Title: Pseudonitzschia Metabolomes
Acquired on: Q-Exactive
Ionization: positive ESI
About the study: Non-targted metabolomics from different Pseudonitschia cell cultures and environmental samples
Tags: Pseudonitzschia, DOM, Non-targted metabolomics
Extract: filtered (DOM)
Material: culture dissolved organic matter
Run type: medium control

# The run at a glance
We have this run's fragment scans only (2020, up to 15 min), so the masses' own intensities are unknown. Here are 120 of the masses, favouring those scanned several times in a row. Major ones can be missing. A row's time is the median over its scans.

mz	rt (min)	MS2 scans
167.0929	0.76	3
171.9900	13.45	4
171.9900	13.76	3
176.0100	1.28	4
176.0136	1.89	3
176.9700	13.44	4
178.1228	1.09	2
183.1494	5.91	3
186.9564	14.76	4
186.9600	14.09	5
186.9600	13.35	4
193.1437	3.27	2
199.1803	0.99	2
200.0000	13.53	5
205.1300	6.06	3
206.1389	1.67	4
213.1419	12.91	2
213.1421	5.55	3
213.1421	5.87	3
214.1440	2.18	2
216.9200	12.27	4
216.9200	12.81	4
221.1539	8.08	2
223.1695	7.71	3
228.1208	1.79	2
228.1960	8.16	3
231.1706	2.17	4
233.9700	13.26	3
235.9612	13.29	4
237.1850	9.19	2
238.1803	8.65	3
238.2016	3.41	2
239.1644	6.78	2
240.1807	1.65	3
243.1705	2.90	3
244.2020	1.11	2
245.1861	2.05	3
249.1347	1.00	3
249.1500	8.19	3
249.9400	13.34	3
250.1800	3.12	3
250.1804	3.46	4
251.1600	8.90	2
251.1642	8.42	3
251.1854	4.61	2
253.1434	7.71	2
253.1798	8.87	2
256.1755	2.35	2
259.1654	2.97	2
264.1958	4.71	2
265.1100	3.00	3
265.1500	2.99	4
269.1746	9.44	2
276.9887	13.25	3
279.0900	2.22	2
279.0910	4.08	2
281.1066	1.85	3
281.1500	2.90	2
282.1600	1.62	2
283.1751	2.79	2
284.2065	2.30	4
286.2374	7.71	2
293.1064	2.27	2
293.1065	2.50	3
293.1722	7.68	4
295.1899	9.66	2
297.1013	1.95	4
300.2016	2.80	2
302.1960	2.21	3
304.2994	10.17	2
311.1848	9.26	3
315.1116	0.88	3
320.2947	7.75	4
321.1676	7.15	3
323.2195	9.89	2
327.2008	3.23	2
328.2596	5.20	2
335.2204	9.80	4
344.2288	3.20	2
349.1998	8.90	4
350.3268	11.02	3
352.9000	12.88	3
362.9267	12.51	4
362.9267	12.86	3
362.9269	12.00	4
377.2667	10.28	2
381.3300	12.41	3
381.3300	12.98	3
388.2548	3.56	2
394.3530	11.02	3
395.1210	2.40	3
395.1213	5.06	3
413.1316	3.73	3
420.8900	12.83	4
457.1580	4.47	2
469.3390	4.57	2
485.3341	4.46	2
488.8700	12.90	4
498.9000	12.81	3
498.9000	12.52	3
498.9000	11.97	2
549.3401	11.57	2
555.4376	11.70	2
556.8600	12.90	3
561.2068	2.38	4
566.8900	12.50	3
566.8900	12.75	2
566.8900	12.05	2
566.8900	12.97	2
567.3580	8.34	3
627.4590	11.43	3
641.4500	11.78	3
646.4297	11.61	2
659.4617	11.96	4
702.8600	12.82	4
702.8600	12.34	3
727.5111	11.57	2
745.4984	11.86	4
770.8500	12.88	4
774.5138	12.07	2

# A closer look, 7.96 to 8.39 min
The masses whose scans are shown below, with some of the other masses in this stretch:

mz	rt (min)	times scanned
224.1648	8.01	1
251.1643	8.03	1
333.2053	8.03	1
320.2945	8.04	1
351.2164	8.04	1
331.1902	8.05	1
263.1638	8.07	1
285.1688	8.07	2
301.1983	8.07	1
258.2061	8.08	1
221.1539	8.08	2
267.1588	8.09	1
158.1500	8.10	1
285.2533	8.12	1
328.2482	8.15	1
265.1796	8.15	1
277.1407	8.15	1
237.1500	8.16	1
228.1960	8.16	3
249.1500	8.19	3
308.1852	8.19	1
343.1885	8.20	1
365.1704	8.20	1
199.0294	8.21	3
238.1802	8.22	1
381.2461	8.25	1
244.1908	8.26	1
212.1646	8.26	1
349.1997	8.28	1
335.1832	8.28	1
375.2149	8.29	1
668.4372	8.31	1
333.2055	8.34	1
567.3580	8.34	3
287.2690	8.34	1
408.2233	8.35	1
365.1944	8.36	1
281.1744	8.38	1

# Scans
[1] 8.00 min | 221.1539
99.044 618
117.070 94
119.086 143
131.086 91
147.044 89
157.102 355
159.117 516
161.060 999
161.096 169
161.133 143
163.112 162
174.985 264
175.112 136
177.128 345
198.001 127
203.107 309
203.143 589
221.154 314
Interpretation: Ion formula C14H21O2+; adduct and structure open. Confidence 1.00.
Peaks: 221.154 precursor; 203.143 C14H19O+ (loss of H2O); 177.128 C12H17O+ (loss of C2H4O); 175.112 C12H15O+ (loss of C2H6O); 163.112 C11H15O+ (loss of C3H6O); 161.133 C12H17+ (loss of C2H4O2); 161.096 C11H13O+ (loss of C3H8O); 159.117 C12H15+ (loss of C2H6O2); 157.102 C12H13+; 131.086 C10H11+ (loss of C4H10O2); 119.086 C9H11+; 117.070 C9H9+; 99.044 C5H7O2+

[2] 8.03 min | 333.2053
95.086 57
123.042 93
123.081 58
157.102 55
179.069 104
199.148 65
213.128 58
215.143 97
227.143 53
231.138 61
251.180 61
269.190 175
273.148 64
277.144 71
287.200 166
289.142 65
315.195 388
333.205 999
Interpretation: Ion formula probably C20H29O4+. Confidence 0.85.
Peaks: 333.205 precursor; 315.195 C20H27O3+ (loss of H2O); 287.200 C19H27O2+ (loss of CH2O2); 277.144 C16H21O4+ (loss of C4H8); 269.190 C19H25O+ (loss of CH2O2 + H2O); 251.180 C19H23+; 231.138 C15H19O2+; 227.143 C16H19O+; 215.143 C15H19O+; 213.128 C15H17O+; 199.148 C15H19+; 157.102 C12H13+; 123.081 C8H11O+; 95.086 C7H11+

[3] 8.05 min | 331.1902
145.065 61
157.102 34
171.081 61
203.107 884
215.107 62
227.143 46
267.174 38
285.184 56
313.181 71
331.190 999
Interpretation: Tentatively 15-Hydroxy-7-oxodehydroabietic acid, CC(C)(O)c1ccc2c(c1)C(=O)CC1C(C)(C(=O)O)CCCC21C or a related isomer (C20H26O4, [M+H]+). Confidence 0.57.
Chance of each structure for C20H26O4 [M+H]+: 0.24 15-Hydroxy-7-oxodehydroabietic acid, CC(C)(O)c1ccc2c(c1)C(=O)CC1C(C)(C(=O)O)CCCC21C; 0.76 something else
Peaks: 331.190 precursor; 313.181 C20H25O3+ (loss of H2O); 267.174 C19H23O+ (loss of CH2O2 + H2O); 227.143 C16H19O+; 215.107 C14H15O2+; 203.107 C13H15O2+; 171.081 C12H11O+; 145.065 C10H9O+

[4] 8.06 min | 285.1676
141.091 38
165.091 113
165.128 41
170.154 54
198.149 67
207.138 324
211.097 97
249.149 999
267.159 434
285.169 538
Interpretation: Ion formula C13H26NaO5+; adduct and structure open. Another ion of the same compound would help confirm this.

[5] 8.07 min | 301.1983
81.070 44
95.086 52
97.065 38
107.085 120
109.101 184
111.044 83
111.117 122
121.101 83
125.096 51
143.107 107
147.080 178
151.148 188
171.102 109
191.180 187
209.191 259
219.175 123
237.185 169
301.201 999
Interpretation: By mass alone: 151.148 C11H19+, 121.101 C9H13+, 111.117 C8H15+, 109.101 C8H13+, 107.085 C8H11+, 97.065 C6H9O+, 95.086 C7H11+, 81.070 C6H9+. No formula scored well. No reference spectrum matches.

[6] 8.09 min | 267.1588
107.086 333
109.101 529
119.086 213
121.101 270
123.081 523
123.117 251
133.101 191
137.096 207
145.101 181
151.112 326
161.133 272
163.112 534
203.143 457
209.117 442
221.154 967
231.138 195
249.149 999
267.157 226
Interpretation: Ion formula C15H23O4+; adduct and structure open. Confidence 1.00.
Peaks: 267.157 precursor; 249.149 C15H21O3+ (loss of H2O); 231.138 C15H19O2+ (loss of 2 H2O); 221.154 C14H21O2+ (loss of CH2O2); 209.117 C12H17O3+ (loss of C3H6O); 203.143 C14H19O+ (loss of CH2O2 + H2O); 163.112 C11H15O+; 161.133 C12H17+; 151.112 C10H15O+; 145.101 C11H13+; 137.096 C9H13O+; 133.101 C10H13+; 123.117 C9H15+; 123.081 C8H11O+; 121.101 C9H13+; 119.086 C9H11+; 109.101 C8H13+; 107.086 C8H11+

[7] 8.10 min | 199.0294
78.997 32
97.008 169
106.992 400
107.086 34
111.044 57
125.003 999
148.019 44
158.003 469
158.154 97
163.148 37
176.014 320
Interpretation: No formula scored well. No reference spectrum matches.

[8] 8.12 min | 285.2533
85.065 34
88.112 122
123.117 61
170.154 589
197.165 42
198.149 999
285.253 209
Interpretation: [M+H]+ of C16H32N2O2; best candidate, uncertain: N,N'-dipentylhexanediamide, CCCCCNC(=O)CCCCC(=O)NCCCCC. Confidence 0.59.
Chance of each structure for C16H32N2O2 [M+H]+: 0.59 N,N'-dipentylhexanediamide, CCCCCNC(=O)CCCCC(=O)NCCCCC; 0.06 N,N'-bis(3-methylbutyl)hexanediamide, CC(C)CCNC(=O)CCCCC(=O)NCCC(C)C; 0.35 something else
Peaks: 285.253 precursor; 198.149 C11H20NO2+ (loss of C5H13N); 197.165 C11H21N2O+ (loss of C5H12O); 170.154 C10H20NO+; 123.117 C9H15+; 88.112 C5H14N+

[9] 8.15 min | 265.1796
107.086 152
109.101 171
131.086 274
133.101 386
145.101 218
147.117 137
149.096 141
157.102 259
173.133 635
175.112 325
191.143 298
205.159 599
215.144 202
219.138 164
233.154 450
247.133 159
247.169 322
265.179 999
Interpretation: Ion formula C16H25O3+; adduct and structure open. Confidence 1.00.
Peaks: 265.179 precursor; 247.169 C16H23O2+ (loss of H2O); 233.154 C15H21O2+ (loss of CH4O); 219.138 C14H19O2+ (loss of C2H6O); 215.144 C15H19O+; 205.159 C14H21O+ (loss of C2H4O2); 191.143 C13H19O+ (loss of C3H6O2); 175.112 C12H15O+ (loss of C4H10O2); 173.133 C13H17+ (loss of C3H8O3); 149.096 C10H13O+; 147.117 C11H15+; 145.101 C11H13+; 133.101 C10H13+; 131.086 C10H11+; 109.101 C8H13+; 107.086 C8H11+

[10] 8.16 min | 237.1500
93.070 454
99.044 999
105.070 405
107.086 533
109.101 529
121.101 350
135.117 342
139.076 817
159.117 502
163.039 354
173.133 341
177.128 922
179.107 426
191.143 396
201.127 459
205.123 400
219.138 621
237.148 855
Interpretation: C14H21O3+; most likely C14H20O3 as [M+H]+. No structure assigned. Confidence 0.83.
Peaks: 237.148 precursor; 219.138 C14H19O2+ (loss of H2O); 205.123 C13H17O2+ (loss of CH4O); 201.127 C14H17O+ (loss of 2 H2O); 191.143 C13H19O+ (loss of CH2O2); 179.107 C11H15O2+ (loss of C3H6O); 177.128 C12H17O+ (loss of C2H4O2); 173.133 C13H17+ (loss of CH2O2 + H2O); 159.117 C12H15+ (loss of C2H6O3); 139.076 C8H11O2+ (loss of C6H10O); 135.117 C10H15+; 121.101 C9H13+; 109.101 C8H13+; 107.086 C8H11+; 105.070 C8H9+; 99.044 C5H7O2+; 93.070 C7H9+

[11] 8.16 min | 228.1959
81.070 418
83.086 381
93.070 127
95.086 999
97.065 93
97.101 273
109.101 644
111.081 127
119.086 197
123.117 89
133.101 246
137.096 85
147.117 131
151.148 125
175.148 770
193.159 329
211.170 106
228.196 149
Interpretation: Ion formula C13H26NO2+; adduct and structure open. Confidence 1.00.
Peaks: 228.196 precursor; 211.170 C13H23O2+ (loss of NH3); 193.159 C13H21O+ (loss of H2O + NH3); 175.148 C13H19+ (loss of 2 H2O + NH3); 151.148 C11H19+ (loss of C2H7NO2); 147.117 C11H15+; 133.101 C10H13+; 123.117 C9H15+; 119.086 C9H11+; 111.081 C7H11O+; 109.101 C8H13+; 97.101 C7H13+; 97.065 C6H9O+; 95.086 C7H11+; 93.070 C7H9+; 83.086 C6H11+; 81.070 C6H9+

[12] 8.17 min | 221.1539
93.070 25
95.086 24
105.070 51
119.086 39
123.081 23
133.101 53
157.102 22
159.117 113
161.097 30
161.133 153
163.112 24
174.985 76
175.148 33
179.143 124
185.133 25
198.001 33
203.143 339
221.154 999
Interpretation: Ion formula C14H21O2+; adduct and structure open. Confidence 0.99.
Peaks: 221.154 precursor; 203.143 C14H19O+ (loss of H2O); 185.133 C14H17+ (loss of 2 H2O); 179.143 C12H19O+ (loss of C2H2O); 175.148 C13H19+ (loss of CH2O2); 163.112 C11H15O+ (loss of C3H6O); 161.133 C12H17+ (loss of C2H4O2); 161.097 C11H13O+ (loss of C3H8O); 159.117 C12H15+ (loss of C2H6O2); 157.102 C12H13+; 133.101 C10H13+ (loss of C4H8O2); 123.081 C8H11O+ (loss of C6H10O); 119.086 C9H11+; 105.070 C8H9+; 95.086 C7H11+; 93.070 C7H9+

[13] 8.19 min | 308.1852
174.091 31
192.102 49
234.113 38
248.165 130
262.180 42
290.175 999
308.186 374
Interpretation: C17H26NO4+; most likely C17H25NO4 as [M+H]+. No structure assigned. Confidence 0.93.
Peaks: 308.186 precursor; 290.175 C17H24NO3+ (loss of H2O); 262.180 C16H24NO2+ (loss of CH2O2); 248.165 C15H22NO2+ (loss of C2H4O2); 192.102 C11H14NO2+

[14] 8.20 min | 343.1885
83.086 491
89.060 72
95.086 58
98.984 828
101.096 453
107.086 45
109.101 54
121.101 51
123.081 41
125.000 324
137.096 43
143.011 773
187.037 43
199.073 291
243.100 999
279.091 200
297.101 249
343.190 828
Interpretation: [M+H]+ of C14H31O7P; best candidate, uncertain: bis(2-butoxyethyl) 2-hydroxyethyl phosphate, CCCCOCCOP(=O)(OCCO)OCCOCCCC. Confidence 0.62. Likely class: Organic phosphoric acids and derivatives.
Chance of each structure for C14H31O7P [M+H]+: 0.62 bis(2-butoxyethyl) 2-hydroxyethyl phosphate, CCCCOCCOP(=O)(OCCO)OCCOCCCC; 0.05 CCCCOCCOCCOP(=O)(O)OCCOCCCC (in silico); 0.33 something else
Peaks: 343.190 precursor; 243.100 C8H20O6P+; 199.073 C6H16O5P+; 187.037 C4H12O6P+; 143.011 C2H8O5P+; 137.096 C9H13O+; 125.000 C2H6O4P+; 123.081 C8H11O+; 121.101 C9H13+; 109.101 C8H13+; 107.086 C8H11+; 101.096 C6H13O+; 98.984 H4O4P+; 95.086 C7H11+; 89.060 C4H9O2+; 83.086 C6H11+

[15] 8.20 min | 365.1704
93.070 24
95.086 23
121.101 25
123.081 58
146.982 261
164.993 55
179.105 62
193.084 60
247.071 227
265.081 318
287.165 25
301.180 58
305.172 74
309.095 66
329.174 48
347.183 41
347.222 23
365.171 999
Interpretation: Comes out with scan 14, and the two masses fit one molecule, C14H31O7P, as [M+H]+ there and [M+Na]+ here. The ion is then C14H31NaO7P+.
Chance of each structure for C14H31O7P [M+Na]+: 0.46 bis(2-butoxyethyl) 2-hydroxyethyl phosphate, CCCCOCCOP(=O)(OCCO)OCCOCCCC; 0.54 something else
Peaks: 365.171 precursor; 265.081 C8H19NaO6P+; 247.071 C8H17NaO5P+; 164.993 C2H7NaO5P+; 146.982 C2H5NaO4P+; 123.081 C8H11O+; 121.101 C9H13+; 95.086 C7H11+; 93.070 C7H9+

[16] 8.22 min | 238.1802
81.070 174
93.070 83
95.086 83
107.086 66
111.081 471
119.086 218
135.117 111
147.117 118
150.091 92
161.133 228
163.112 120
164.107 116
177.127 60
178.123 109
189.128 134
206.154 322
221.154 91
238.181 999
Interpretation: Ion formula C14H24NO2+; adduct and structure open. Confidence 0.95.
Peaks: 238.181 precursor; 221.154 C14H21O2+ (loss of NH3); 206.154 C13H20NO+ (loss of CH4O); 189.128 C13H17O+; 178.123 C11H16NO+ (loss of C3H8O); 177.127 C12H17O+ (loss of C2H7NO); 164.107 C10H14NO+ (loss of C4H10O); 163.112 C11H15O+ (loss of C3H9NO); 161.133 C12H17+ (loss of C2H7NO2); 150.091 C9H12NO+ (loss of C5H12O); 147.117 C11H15+ (loss of C3H9NO2); 135.117 C10H15+; 119.086 C9H11+; 111.081 C7H11O+; 107.086 C8H11+; 95.086 C7H11+; 93.070 C7H9+; 81.070 C6H9+

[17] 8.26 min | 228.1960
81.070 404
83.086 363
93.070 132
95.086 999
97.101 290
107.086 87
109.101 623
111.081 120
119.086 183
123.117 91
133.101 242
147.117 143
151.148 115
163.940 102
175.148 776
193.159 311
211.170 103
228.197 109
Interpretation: Ion formula C13H26NO2+; adduct and structure open. Confidence 1.00.
Peaks: 228.197 precursor; 211.170 C13H23O2+ (loss of NH3); 193.159 C13H21O+ (loss of H2O + NH3); 175.148 C13H19+ (loss of 2 H2O + NH3); 151.148 C11H19+ (loss of C2H7NO2); 147.117 C11H15+; 133.101 C10H13+; 123.117 C9H15+; 119.086 C9H11+; 111.081 C7H11O+; 109.101 C8H13+; 107.086 C8H11+; 97.101 C7H13+; 95.086 C7H11+; 93.070 C7H9+; 83.086 C6H11+; 81.070 C6H9+

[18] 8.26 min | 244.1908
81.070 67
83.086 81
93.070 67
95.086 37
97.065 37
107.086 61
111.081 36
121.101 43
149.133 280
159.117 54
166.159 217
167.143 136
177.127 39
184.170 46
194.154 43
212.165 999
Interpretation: C13H26NO3+; most likely C13H25NO3 as [M+H]+. No structure assigned. Confidence 1.00. Likely class: Fatty Acyls.
Peaks: 212.165 C12H22NO2+ (loss of CH4O); 194.154 C12H20NO+; 184.170 C11H22NO+ (loss of C2H4O2); 167.143 C11H19O+ (loss of C2H7NO2); 166.159 C11H20N+ (loss of C2H6O3); 159.117 C12H15+; 149.133 C11H17+; 121.101 C9H13+; 107.086 C8H11+; 93.070 C7H9+; 83.086 C6H11+; 81.070 C6H9+

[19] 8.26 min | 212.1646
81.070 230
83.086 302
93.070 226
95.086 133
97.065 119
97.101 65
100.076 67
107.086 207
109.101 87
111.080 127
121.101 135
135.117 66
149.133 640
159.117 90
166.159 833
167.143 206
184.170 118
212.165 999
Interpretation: Ion formula C12H22NO2+; adduct and structure open. Confidence 1.00.
Peaks: 212.165 precursor; 184.170 C11H22NO+ (loss of CO); 167.143 C11H19O+ (loss of CH3NO); 166.159 C11H20N+ (loss of CH2O2); 159.117 C12H15+ (loss of 2 H2O + NH3); 149.133 C11H17+ (loss of CH5NO2); 135.117 C10H15+ (loss of C2H7NO2); 121.101 C9H13+ (loss of C3H9NO2); 111.080 C7H11O+; 109.101 C8H13+; 107.086 C8H11+; 100.076 C5H10NO+; 97.101 C7H13+; 97.065 C6H9O+; 95.086 C7H11+; 93.070 C7H9+; 83.086 C6H11+; 81.070 C6H9+

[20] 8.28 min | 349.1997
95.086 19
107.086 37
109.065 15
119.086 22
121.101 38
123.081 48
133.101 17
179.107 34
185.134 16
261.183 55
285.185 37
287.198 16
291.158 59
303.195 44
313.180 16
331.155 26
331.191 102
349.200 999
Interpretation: Ion formula probably C20H29O5+. This scan alone may not settle the call. Confidence 0.76.
Peaks: 349.200 precursor; 331.191 C20H27O4+ (loss of H2O); 313.180 C20H25O3+ (loss of 2 H2O); 303.195 C19H27O3+ (loss of CH2O2); 285.185 C19H25O2+ (loss of CH2O2 + H2O); 185.134 C14H17+; 179.107 C11H15O2+; 133.101 C10H13+; 123.081 C8H11O+; 121.101 C9H13+; 119.086 C9H11+; 109.065 C7H9O+; 107.086 C8H11+; 95.086 C7H11+

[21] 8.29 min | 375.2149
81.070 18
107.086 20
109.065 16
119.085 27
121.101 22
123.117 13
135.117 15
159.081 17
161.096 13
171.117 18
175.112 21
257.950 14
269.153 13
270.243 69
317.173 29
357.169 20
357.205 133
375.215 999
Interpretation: C20H32NaO5+; most likely C20H32O5 as [M+Na]+. No structure assigned. Confidence 0.97.
Peaks: 375.215 precursor; 357.205 C20H30NaO4+ (loss of H2O); 317.173 C17H26NaO4+ (loss of C3H6O); 269.153 C18H21O2+; 175.112 C12H15O+; 171.117 C13H15+; 161.096 C11H13O+; 159.081 C11H11O+; 135.117 C10H15+; 123.117 C9H15+; 121.101 C9H13+; 119.085 C9H11+; 109.065 C7H9O+; 107.086 C8H11+; 81.070 C6H9+

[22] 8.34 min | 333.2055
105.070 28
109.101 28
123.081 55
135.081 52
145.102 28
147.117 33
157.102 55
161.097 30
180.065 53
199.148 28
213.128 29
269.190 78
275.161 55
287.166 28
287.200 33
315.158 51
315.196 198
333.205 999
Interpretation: Ion formula C20H29O4+; adduct and structure open. Confidence 0.97.
Peaks: 333.205 precursor; 315.196 C20H27O3+ (loss of H2O); 287.200 C19H27O2+ (loss of CH2O2); 269.190 C19H25O+ (loss of CH2O2 + H2O); 213.128 C15H17O+; 199.148 C15H19+; 161.097 C11H13O+; 157.102 C12H13+; 147.117 C11H15+; 145.102 C11H13+; 135.081 C9H11O+; 123.081 C8H11O+; 109.101 C8H13+; 105.070 C8H9+

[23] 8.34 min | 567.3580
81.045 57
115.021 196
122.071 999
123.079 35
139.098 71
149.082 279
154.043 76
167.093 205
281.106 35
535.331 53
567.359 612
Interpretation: Ion formula probably C29H51N4O5S+. Confidence 0.54.
Peaks: 567.359 precursor; 535.331 C28H47N4O4S+ (loss of CH4O); 167.093 C7H11N4O+; 154.043 C6H8N3S+; 149.082 C7H9N4+; 139.098 C6H11N4+; 122.071 C6H8N3+; 115.021 C5H7OS+; 81.045 C4H5N2+

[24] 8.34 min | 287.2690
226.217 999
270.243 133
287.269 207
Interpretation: C16H35N2O2+; most likely C16H34N2O2 as [M+H]+. No structure assigned. Confidence 0.99.
Chance of each structure for C16H34N2O2 [M+H]+: 0.46 N-[2-(2-hydroxyethylamino)ethyl]dodecanamide, CCCCCCCCCCCC(=O)NCCNCCO; 0.54 something else
Peaks: 287.269 precursor; 270.243 C16H32NO2+ (loss of NH3); 226.217 C14H28NO+ (loss of C2H7NO)

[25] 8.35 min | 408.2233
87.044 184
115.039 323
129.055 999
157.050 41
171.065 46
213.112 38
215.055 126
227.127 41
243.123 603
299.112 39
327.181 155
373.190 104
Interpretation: C18H34NO9+; most likely C18H30O9 as [M+NH4]+. No structure assigned. Confidence 0.84.
Peaks: 327.181 C17H27O6+; 243.123 C12H19O5+; 215.055 C9H11O6+; 171.065 C8H11O4+; 157.050 C7H9O4+; 129.055 C6H9O3+; 115.039 C5H7O3+; 87.044 C4H7O2+

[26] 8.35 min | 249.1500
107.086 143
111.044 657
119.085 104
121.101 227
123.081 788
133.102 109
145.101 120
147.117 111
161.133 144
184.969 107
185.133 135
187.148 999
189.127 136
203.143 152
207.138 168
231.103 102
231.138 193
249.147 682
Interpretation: Mass differences fit H2O to 231.138, C2H2O to 207.138, CH2O2 to 203.143. By mass alone: 161.133 C12H17+, 147.117 C11H15+, 145.101 C11H13+, 123.081 C8H11O+, 121.101 C9H13+, 119.085 C9H11+, 111.044 C6H7O2+, 107.086 C8H11+. No formula scored well. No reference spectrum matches.

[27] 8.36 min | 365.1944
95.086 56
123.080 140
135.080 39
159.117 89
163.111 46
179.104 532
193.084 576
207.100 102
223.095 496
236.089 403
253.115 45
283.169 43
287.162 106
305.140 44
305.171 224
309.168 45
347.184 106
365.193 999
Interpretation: C18H30NaO6+; most likely C18H30O6 as [M+Na]+. No structure assigned. Confidence 0.81.
Peaks: 365.193 precursor; 347.184 C18H28NaO5+ (loss of H2O); 309.168 C15H26NaO5+ (loss of C3H4O); 287.162 C16H24NaO3+ (loss of C2H6O3); 223.095 C10H16NaO4+; 207.100 C10H16NaO3+; 193.084 C9H14NaO3+; 179.104 C9H16NaO2+; 163.111 C11H15O+; 159.117 C12H15+; 135.080 C9H11O+; 123.080 C8H11O+; 95.086 C7H11+

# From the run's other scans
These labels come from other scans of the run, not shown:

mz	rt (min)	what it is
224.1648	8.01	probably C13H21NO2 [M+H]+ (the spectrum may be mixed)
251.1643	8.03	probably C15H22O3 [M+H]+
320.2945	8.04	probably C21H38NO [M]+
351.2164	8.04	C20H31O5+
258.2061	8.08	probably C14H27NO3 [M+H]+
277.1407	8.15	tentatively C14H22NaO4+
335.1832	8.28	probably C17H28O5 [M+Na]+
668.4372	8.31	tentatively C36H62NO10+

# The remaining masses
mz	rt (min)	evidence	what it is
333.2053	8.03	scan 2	tentatively C20H29O4+
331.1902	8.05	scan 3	tentatively 15-Hydroxy-7-oxodehydroabietic acid or an isomer, C20H26O4 [M+H]+
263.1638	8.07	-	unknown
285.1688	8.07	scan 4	probably C13H26NaO5+
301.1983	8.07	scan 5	unknown
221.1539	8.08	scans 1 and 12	C14H21O2+
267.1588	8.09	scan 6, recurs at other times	C15H23O4+ (perhaps background, or a peak's tail)
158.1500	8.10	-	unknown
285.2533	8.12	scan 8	tentatively N,N'-dipentylhexanediamide, C16H32N2O2 [M+H]+, usually a lab contaminant
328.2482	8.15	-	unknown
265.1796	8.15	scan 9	C16H25O3+
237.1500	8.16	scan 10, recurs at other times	probably C14H20O3 [M+H]+ (perhaps background, or a peak's tail)
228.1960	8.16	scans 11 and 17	C13H26NO2+
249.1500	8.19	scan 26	unknown
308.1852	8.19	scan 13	probably C17H25NO4 [M+H]+
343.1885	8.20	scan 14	tentatively bis(2-butoxyethyl) 2-hydroxyethyl phosphate, C14H31O7P [M+H]+, usually a lab contaminant
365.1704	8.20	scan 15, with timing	probably [M+Na]+ of the molecule that gives 343.1885 (tentatively bis(2-butoxyethyl) 2-hydroxyethyl phosphate), usually a lab contaminant
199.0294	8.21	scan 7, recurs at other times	unknown (perhaps background, or a peak's tail)
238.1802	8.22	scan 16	C14H24NO2+
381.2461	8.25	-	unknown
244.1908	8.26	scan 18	probably C13H25NO3 [M+H]+
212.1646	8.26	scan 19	C12H22NO2+
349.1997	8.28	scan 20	tentatively C20H29O5+
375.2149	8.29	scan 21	probably C20H32O5 [M+Na]+
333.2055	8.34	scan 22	C20H29O4+
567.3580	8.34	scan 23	tentatively C29H51N4O5S+
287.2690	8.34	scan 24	probably C16H34N2O2 [M+H]+
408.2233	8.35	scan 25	probably C18H30O9 [M+NH4]+
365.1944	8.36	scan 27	probably C18H30O6 [M+Na]+
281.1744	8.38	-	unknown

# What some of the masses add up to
- At 8.20 min, 2 masses probably come from one molecule, tentatively bis(2-butoxyethyl) 2-hydroxyethyl phosphate (C14H31O7P), usually a lab contaminant: 343.1885 [M+H]+ and 365.1704 [M+Na]+.